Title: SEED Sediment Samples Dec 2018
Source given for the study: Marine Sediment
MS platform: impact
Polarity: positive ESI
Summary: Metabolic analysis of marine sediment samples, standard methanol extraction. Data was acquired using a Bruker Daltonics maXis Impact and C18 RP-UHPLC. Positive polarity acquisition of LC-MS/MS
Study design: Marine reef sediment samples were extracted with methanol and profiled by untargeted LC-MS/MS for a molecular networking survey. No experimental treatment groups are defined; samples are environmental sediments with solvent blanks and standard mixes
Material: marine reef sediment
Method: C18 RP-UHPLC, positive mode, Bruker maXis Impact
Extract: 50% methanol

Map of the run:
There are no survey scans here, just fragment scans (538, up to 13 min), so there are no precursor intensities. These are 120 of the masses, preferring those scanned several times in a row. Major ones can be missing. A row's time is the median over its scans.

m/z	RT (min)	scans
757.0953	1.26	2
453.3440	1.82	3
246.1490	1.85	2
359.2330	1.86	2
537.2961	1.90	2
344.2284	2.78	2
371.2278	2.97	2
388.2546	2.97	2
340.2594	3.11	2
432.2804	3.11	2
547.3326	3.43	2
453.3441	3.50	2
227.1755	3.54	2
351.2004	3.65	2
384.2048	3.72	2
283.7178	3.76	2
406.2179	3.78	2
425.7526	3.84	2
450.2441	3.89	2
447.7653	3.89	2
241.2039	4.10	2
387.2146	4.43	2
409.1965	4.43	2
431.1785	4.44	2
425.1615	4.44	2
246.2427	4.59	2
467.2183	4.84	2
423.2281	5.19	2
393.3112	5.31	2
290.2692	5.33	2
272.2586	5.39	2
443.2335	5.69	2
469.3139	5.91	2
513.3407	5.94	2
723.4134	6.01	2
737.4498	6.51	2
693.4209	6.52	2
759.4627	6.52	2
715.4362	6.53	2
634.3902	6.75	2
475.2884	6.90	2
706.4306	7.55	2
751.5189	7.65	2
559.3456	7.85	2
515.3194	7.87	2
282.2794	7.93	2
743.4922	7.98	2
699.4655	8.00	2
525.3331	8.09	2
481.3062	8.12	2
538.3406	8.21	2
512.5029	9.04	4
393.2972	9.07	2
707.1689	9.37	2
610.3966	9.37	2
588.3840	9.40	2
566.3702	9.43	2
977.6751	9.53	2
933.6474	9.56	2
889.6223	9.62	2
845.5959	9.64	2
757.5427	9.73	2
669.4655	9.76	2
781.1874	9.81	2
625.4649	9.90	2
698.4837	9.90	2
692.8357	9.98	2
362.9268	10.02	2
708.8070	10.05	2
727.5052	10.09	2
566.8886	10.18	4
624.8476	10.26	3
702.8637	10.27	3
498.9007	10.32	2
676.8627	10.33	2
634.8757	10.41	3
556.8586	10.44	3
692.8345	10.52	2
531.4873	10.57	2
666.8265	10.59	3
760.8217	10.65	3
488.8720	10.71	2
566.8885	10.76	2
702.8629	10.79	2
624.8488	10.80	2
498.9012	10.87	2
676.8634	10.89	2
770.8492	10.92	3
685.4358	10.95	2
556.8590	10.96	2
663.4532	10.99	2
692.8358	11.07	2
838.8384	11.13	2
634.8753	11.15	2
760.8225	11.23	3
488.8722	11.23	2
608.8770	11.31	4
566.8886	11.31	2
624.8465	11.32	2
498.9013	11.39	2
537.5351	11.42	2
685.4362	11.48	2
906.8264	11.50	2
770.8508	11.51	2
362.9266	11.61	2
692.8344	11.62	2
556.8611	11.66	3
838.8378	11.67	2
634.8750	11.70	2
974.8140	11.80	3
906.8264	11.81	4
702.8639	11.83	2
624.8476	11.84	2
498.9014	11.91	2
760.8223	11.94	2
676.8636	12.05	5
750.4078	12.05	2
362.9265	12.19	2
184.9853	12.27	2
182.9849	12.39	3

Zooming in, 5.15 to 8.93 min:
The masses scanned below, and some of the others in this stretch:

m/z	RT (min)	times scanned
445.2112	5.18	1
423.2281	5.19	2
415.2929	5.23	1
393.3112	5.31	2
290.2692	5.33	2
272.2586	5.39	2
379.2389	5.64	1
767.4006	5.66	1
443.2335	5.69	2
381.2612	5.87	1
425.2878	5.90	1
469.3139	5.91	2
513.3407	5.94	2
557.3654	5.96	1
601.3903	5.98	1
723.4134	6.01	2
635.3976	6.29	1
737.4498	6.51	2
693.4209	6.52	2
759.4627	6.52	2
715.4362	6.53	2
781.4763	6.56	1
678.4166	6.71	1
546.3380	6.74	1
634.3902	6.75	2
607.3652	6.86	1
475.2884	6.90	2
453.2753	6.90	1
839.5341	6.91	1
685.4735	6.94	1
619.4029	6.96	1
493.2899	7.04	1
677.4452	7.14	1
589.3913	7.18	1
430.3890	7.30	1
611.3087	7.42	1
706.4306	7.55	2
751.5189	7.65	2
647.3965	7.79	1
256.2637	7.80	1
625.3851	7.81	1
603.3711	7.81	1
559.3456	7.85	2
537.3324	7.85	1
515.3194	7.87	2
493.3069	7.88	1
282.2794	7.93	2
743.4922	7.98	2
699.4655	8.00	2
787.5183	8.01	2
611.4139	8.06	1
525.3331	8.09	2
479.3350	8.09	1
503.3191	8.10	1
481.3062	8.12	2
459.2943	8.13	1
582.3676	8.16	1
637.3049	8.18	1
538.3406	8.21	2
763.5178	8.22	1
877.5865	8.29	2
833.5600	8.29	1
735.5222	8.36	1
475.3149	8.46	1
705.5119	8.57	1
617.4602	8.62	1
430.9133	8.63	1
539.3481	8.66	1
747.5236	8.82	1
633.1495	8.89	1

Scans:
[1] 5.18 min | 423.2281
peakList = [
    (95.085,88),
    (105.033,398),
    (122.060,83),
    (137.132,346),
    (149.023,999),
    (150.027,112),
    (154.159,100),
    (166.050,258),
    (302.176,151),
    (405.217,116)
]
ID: Ion C25H31N2O4+, likely [M+H]+ of C25H30N2O4; structure open. Likely class: Benzene and substituted derivatives.
Annotated peaks: 95.085 = C7H11+; 105.033 = C7H5O+; 122.060 = C7H8NO+; 137.132 = C10H17+; 149.023 = C8H5O3+; 154.159 = C10H20N+; 166.050 = C8H8NO3+; 302.176 = C21H22N2+•; 405.217 = C25H29N2O3+

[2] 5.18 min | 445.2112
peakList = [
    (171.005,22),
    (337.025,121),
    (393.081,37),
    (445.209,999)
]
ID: Elutes with scan 1, and the two masses fit one molecule, C25H30N2O4, as [M+H]+ there and [M+Na]+ here. The ion is then C25H30N2NaO4+.

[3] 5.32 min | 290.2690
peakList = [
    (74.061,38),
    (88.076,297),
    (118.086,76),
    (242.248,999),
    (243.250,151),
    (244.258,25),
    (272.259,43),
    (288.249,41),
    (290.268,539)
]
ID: Ion formula probably C16H36NO3+.
Chance of each structure for C16H36NO3 [M]+: dodecyl-hydroxy-bis(2-hydroxyethyl)azanium, CCCCCCCCCCCC[N+](O)(CCO)CCO (43%); other (57%)
Annotated peaks: 88.076 = C4H10NO+; 118.086 = C5H12NO2+; 242.248 = C15H32NO+; 272.259 = C16H34NO2+; 290.268 = C16H36NO3+ precursor

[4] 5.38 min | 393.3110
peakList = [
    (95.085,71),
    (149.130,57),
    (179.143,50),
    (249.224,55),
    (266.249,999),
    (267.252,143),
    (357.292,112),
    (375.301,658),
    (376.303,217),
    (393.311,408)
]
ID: Composition C23H41N2O3+; not identified further.

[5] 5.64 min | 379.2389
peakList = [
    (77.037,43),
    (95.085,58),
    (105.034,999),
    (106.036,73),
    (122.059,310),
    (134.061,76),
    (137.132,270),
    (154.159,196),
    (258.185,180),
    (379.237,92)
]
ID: Tentatively N-[(5-benzamido-1,3,3-trimethylcyclohexyl)methyl]benzamide, CC1(C)CC(NC(=O)c2ccccc2)CC(C)(CNC(=O)c2ccccc2)C1 (C24H30N2O2, [M+H]+). Likely class: Benzene and substituted derivatives.
Chance of each structure for C24H30N2O2 [M+H]+: N-[(5-benzamido-1,3,3-trimethylcyclohexyl)methyl]benzamide, CC1(C)CC(NC(=O)c2ccccc2)CC(C)(CNC(=O)c2ccccc2)C1 (65%); N-[4-(2-benzamidopropan-2-yl)-1-methylcyclohexyl]benzamide, CC1(NC(=O)c2ccccc2)CCC(C(C)(C)NC(=O)c2ccccc2)CC1 (4%); other (31%)
Annotated peaks: 95.085 = C7H11+; 105.034 = C7H5O+; 122.059 = C7H8NO+; 134.061 = C8H8NO+; 137.132 = C10H17+; 154.159 = C10H20N+; 258.185 = C17H24NO+; 379.237 = C24H31N2O2+ precursor

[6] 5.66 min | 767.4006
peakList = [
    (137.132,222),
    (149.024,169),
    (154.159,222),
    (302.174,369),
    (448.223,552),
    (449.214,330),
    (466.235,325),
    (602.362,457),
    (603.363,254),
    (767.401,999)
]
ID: Ion C44H55N4O8+, likely [M+H]+ of C44H54N4O8; structure open.
Annotated peaks: 137.132 = C10H17+; 149.024 = C8H5O3+; 154.159 = C10H20N+; 302.174 = C18H24NO3+; 448.223 = C26H30N3O4+; 449.214 = C22H31N3O7+•; 602.362 = C41H48NO3+; 767.401 = C44H55N4O8+ precursor

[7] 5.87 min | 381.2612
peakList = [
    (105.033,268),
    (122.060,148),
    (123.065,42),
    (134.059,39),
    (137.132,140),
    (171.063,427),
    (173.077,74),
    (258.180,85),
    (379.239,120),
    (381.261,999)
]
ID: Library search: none. Formula: undetermined. By mass alone: 137.132 C10H17+, 122.060 C7H8NO+.

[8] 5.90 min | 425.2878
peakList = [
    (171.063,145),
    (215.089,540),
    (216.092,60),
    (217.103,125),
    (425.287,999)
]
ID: Ion C22H42NaO6+, likely [M+Na]+ of C22H42O6; structure open.
Annotated peaks: 171.063 = C6H12NaO4+; 215.089 = C8H16NaO5+; 425.287 = C22H42NaO6+ precursor

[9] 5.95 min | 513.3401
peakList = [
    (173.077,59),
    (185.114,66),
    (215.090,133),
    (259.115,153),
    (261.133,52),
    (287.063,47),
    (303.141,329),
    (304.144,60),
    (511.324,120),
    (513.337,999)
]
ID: Ion formula probably C26H50NaO8+.
Annotated peaks: 185.114 = C8H18NaO3+; 259.115 = C10H20NaO6+; 261.133 = C12H21O6+; 303.141 = C12H24NaO7+; 513.337 = C26H50NaO8+ precursor

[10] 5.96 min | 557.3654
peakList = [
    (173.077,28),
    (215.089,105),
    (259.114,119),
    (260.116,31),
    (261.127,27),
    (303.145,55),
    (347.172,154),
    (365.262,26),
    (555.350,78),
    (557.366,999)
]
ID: Ion formula probably C28H54NaO9+.

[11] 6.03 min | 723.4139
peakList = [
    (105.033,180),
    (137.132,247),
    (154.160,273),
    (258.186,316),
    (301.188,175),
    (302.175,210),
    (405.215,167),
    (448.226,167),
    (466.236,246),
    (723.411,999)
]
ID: Ion C43H55N4O6+, likely [M+H]+ of C43H54N4O6; structure open.
Annotated peaks: 105.033 = C7H5O+; 137.132 = C10H17+; 302.175 = C18H24NO3+; 405.215 = C22H31NO6+•; 448.226 = C31H30NO2+; 723.411 = C43H55N4O6+ precursor

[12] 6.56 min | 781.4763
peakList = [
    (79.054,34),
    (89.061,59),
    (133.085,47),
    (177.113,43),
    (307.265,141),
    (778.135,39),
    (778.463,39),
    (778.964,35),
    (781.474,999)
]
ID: Ion formula probably C42H69O13+. A better scan would help confirm this.

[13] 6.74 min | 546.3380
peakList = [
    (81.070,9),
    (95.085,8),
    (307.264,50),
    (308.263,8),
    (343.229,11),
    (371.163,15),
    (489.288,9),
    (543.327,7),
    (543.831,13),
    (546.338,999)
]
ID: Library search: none. Formula: undetermined. By mass alone: 95.085 C7H11+, 81.070 C6H9+.

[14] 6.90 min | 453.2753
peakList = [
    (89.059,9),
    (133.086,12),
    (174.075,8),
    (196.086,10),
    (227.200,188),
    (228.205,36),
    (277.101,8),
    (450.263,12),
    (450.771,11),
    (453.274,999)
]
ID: Tentatively Repaglinide, CCOc1cc(CC(=O)NC(CC(C)C)c2ccccc2N2CCCCC2)ccc1C(=O)O (C27H36N2O4, [M+H]+). A better scan would help confirm this.
Chance of each structure for C27H36N2O4 [M+H]+: Repaglinide, CCOc1cc(CC(=O)NC(CC(C)C)c2ccccc2N2CCCCC2)ccc1C(=O)O (56%); other (44%)
Annotated peaks: 174.075 = C7H12NO4+; 227.200 = C14H27O2+; 453.274 = C27H37N2O4+ precursor

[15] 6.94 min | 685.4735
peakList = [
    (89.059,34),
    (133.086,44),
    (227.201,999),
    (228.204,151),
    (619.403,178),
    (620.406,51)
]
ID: [M+H]+ of C34H68O13; probably CCCCCCCCCCCC(=O)OCCOCCOCCOCCOCCOCCOCCOCCOCCOCCOCCO or a near isomer.
Annotated peaks: 133.086 = C6H13O3+; 227.201 = C14H27O2+; 619.403 = C32H59O11+

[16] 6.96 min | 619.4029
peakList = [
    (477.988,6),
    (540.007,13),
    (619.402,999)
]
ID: Ion formula probably C30H60NaO11+. A better scan would help confirm this.

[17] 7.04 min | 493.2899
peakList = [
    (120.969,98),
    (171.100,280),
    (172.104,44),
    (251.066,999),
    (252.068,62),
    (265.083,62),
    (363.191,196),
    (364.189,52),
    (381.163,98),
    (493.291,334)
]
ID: Ion C22H47NaO8P+, likely [M+Na]+ of C22H47O8P; structure open.
Annotated peaks: 120.969 = C2H2O4P+; 171.100 = C7H16NaO3+; 251.066 = C7H17NaO6P+; 363.191 = C15H33NaO6P+; 381.163 = C14H31NaO8P+; 493.291 = C22H47NaO8P+ precursor

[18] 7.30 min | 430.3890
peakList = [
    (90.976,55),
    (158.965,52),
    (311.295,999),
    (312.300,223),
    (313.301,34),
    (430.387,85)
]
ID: Composition C25H52NO4+; not identified further.

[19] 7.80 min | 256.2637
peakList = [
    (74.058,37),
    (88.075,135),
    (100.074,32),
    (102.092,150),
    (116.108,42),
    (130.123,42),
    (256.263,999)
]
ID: [M+H]+ of C16H33NO; probably Palmitamide, CCCCCCCCCCCCCCCC(N)=O or a near isomer. Likely class: Fatty Acyls.
Annotated peaks: 88.075 = C4H10NO+; 102.092 = C5H12NO+; 116.108 = C6H14NO+; 130.123 = C7H16NO+; 256.263 = C16H34NO+ precursor

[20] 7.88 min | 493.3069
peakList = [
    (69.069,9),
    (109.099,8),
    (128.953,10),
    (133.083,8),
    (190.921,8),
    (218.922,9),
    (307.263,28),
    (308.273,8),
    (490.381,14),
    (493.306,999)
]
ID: Ion formula probably C30H41N2O4+. A better scan would help confirm this.

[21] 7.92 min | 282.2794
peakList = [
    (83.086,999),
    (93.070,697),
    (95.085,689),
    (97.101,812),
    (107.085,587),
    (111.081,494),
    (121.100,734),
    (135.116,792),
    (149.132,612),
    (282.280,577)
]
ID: Tentatively the lipid FA 18:1 amide (C18H35NO, [M+H]+).
Annotated peaks: 83.086 = C6H11+; 93.070 = C7H9+; 95.085 = C7H11+; 97.101 = C7H13+; 107.085 = C8H11+; 111.081 = C7H11O+; 121.100 = C9H13+; 135.116 = C10H15+; 149.132 = C11H17+; 282.280 = C18H36NO+ precursor

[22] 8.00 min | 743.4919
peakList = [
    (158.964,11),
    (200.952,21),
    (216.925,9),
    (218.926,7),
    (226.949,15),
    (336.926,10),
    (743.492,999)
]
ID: Composition C38H72NaO12+; not identified further. Another ion of the same compound would help confirm this.

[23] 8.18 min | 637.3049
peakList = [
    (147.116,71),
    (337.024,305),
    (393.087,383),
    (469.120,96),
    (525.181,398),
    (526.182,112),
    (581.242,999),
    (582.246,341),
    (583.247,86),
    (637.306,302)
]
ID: Ion formula probably C33H51O8P2+.
Chance of each structure for C33H50O8P2 [M+H]+: CC(C)(C)c1ccc(OP2(=O)OCC3(CO2)COP(=O)(Oc2ccc(C(C)(C)C)cc2C(C)(C)C)OC3)c(C(C)(C)C)c1 (47%); other (53%)
Annotated peaks: 147.116 = C11H15+; 337.024 = C11H15O8P2+; 393.087 = C15H23O8P2+; 525.181 = C25H35O8P2+; 581.242 = C29H43O8P2+; 637.306 = C33H51O8P2+ precursor

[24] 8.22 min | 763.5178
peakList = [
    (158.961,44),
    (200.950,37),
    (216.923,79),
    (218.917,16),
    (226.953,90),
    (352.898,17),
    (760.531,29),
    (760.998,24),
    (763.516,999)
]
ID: Ion formula probably C38H76NaO13+. A better scan would help confirm this.

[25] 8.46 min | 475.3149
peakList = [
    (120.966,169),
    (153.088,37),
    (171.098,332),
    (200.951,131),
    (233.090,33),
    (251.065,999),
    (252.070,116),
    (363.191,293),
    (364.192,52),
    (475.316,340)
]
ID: Ion C23H49NaO6P+, likely [M+Na]+ of C23H49O6P; structure open. Likely class: Organic phosphoric acids and derivatives.
Annotated peaks: 171.098 = C7H16NaO3+; 251.065 = C7H17NaO6P+; 363.191 = C15H33NaO6P+; 475.316 = C23H49NaO6P+ precursor

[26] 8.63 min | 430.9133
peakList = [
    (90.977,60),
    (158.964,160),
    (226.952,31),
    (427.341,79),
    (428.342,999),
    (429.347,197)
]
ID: Likely salt cluster ion.

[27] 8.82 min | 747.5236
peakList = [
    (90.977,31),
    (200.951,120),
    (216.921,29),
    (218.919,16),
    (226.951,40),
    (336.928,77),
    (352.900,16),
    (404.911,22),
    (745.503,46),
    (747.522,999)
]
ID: Ion formula probably C38H76NaO12+. A better scan would help confirm this.

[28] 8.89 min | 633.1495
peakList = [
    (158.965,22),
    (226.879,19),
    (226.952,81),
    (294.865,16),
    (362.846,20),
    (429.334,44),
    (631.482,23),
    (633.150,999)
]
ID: Ion formula probably C33H31Cl2N4O3S+. A better scan would help confirm this.

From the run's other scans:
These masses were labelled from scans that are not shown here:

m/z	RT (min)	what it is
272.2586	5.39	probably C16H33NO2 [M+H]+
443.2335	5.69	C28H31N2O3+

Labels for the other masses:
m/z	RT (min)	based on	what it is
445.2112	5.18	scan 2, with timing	probably [M+Na]+ of the molecule that gives 423.2281 (C25H30N2O4)
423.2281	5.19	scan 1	probably C25H30N2O4 [M+H]+
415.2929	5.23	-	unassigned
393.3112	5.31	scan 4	probably C23H41N2O3+
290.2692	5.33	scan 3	tentatively C16H36NO3+
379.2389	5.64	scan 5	tentatively N-[(5-benzamido-1,3,3-trimethylcyclohexyl)methyl]benzamide, C24H30N2O2 [M+H]+, usually a lab contaminant
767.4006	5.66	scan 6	probably C44H54N4O8 [M+H]+
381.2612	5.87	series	probably an ethoxylated polymer, one of a series with steps of C2H4O
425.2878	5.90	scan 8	probably C22H42O6 [M+Na]+, in a PEG-type series, so probably a contaminant
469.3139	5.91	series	probably an ethoxylated polymer, one of a series with steps of C2H4O
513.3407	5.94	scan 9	tentatively C26H50NaO8+, in a PEG-type series, so probably a contaminant
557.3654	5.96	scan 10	tentatively C28H54NaO9+, in a PEG-type series, so probably a contaminant
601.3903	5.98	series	probably an ethoxylated polymer, one of a series with steps of C2H4O
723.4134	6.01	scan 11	probably C43H54N4O6 [M+H]+
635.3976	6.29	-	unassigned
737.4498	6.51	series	probably an ethoxylated polymer, one of a series with steps of C2H4O
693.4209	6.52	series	probably an ethoxylated polymer, one of a series with steps of C2H4O
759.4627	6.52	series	probably an ethoxylated polymer, one of a series with steps of C2H4O
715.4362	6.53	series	probably an ethoxylated polymer, one of a series with steps of C2H4O
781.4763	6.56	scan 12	tentatively C42H69O13+, in a PEG-type series, so probably a contaminant
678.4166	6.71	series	probably an ethoxylated polymer, one of a series with steps of C2H4O
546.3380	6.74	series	probably an ethoxylated polymer, one of a series with steps of C2H4O
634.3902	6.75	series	probably an ethoxylated polymer, one of a series with steps of C2H4O
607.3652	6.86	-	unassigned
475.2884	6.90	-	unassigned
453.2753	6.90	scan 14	tentatively Repaglinide, C27H36N2O4 [M+H]+
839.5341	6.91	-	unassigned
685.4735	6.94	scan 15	likely CCCCCCCCCCCC(=O)OCCOCCOCCOCCOCCOCCOCCOCCOCCOCCOCCO or an isomer, C34H68O13 [M+H]+, usually a lab contaminant
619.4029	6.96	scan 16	tentatively C30H60NaO11+
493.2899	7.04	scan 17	probably C22H47O8P [M+Na]+
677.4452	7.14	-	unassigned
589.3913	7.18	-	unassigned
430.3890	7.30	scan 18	probably C25H52NO4+
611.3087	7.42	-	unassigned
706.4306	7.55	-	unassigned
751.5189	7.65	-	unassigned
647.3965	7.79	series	probably an ethoxylated polymer, one of a series with steps of C2H4O
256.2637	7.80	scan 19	likely Palmitamide or an isomer, C16H33NO [M+H]+, usually a lab contaminant
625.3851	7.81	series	probably an ethoxylated polymer, one of a series with steps of C2H4O
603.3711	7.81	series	probably an ethoxylated polymer, one of a series with steps of C2H4O
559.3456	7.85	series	probably an ethoxylated polymer, one of a series with steps of C2H4O
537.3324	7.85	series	probably an ethoxylated polymer, one of a series with steps of C2H4O
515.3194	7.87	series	probably an ethoxylated polymer, one of a series with steps of C2H4O
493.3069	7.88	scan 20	tentatively C30H41N2O4+
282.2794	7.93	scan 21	tentatively FA 18:1 amide, C18H35NO [M+H]+, usually a lab contaminant
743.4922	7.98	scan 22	probably C38H72NaO12+, in a PEG-type series, so probably a contaminant
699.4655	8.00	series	probably an ethoxylated polymer, one of a series with steps of C2H4O
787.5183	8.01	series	probably an ethoxylated polymer, one of a series with steps of C2H4O
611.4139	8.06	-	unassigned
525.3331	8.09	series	probably an ethoxylated polymer, one of a series with steps of C2H4O
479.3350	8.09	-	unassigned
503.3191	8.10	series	probably an ethoxylated polymer, one of a series with steps of C2H4O
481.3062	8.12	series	probably an ethoxylated polymer, one of a series with steps of C2H4O
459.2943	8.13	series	probably an ethoxylated polymer, one of a series with steps of C2H4O
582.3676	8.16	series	probably an ethoxylated polymer, one of a series with steps of C2H4O
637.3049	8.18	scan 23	tentatively C33H51O8P2+
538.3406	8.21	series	probably an ethoxylated polymer, one of a series with steps of C2H4O
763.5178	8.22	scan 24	tentatively C38H76NaO13+, in a PEG-type series, so probably a contaminant
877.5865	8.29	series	probably an ethoxylated polymer, one of a series with steps of C2H4O
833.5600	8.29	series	probably an ethoxylated polymer, one of a series with steps of C2H4O
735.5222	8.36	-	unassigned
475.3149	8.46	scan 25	probably C23H49O6P [M+Na]+
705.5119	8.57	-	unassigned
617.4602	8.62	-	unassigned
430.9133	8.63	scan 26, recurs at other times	probably a salt cluster ion (perhaps background, or a peak's tail)
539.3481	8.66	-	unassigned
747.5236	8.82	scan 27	tentatively C38H76NaO12+
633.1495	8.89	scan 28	tentatively C33H31Cl2N4O3S+

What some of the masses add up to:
- At 5.19 min, 2 masses probably come from one molecule, C25H30N2O4: 423.2281 [M+H]+ and 445.2112 [M+Na]+.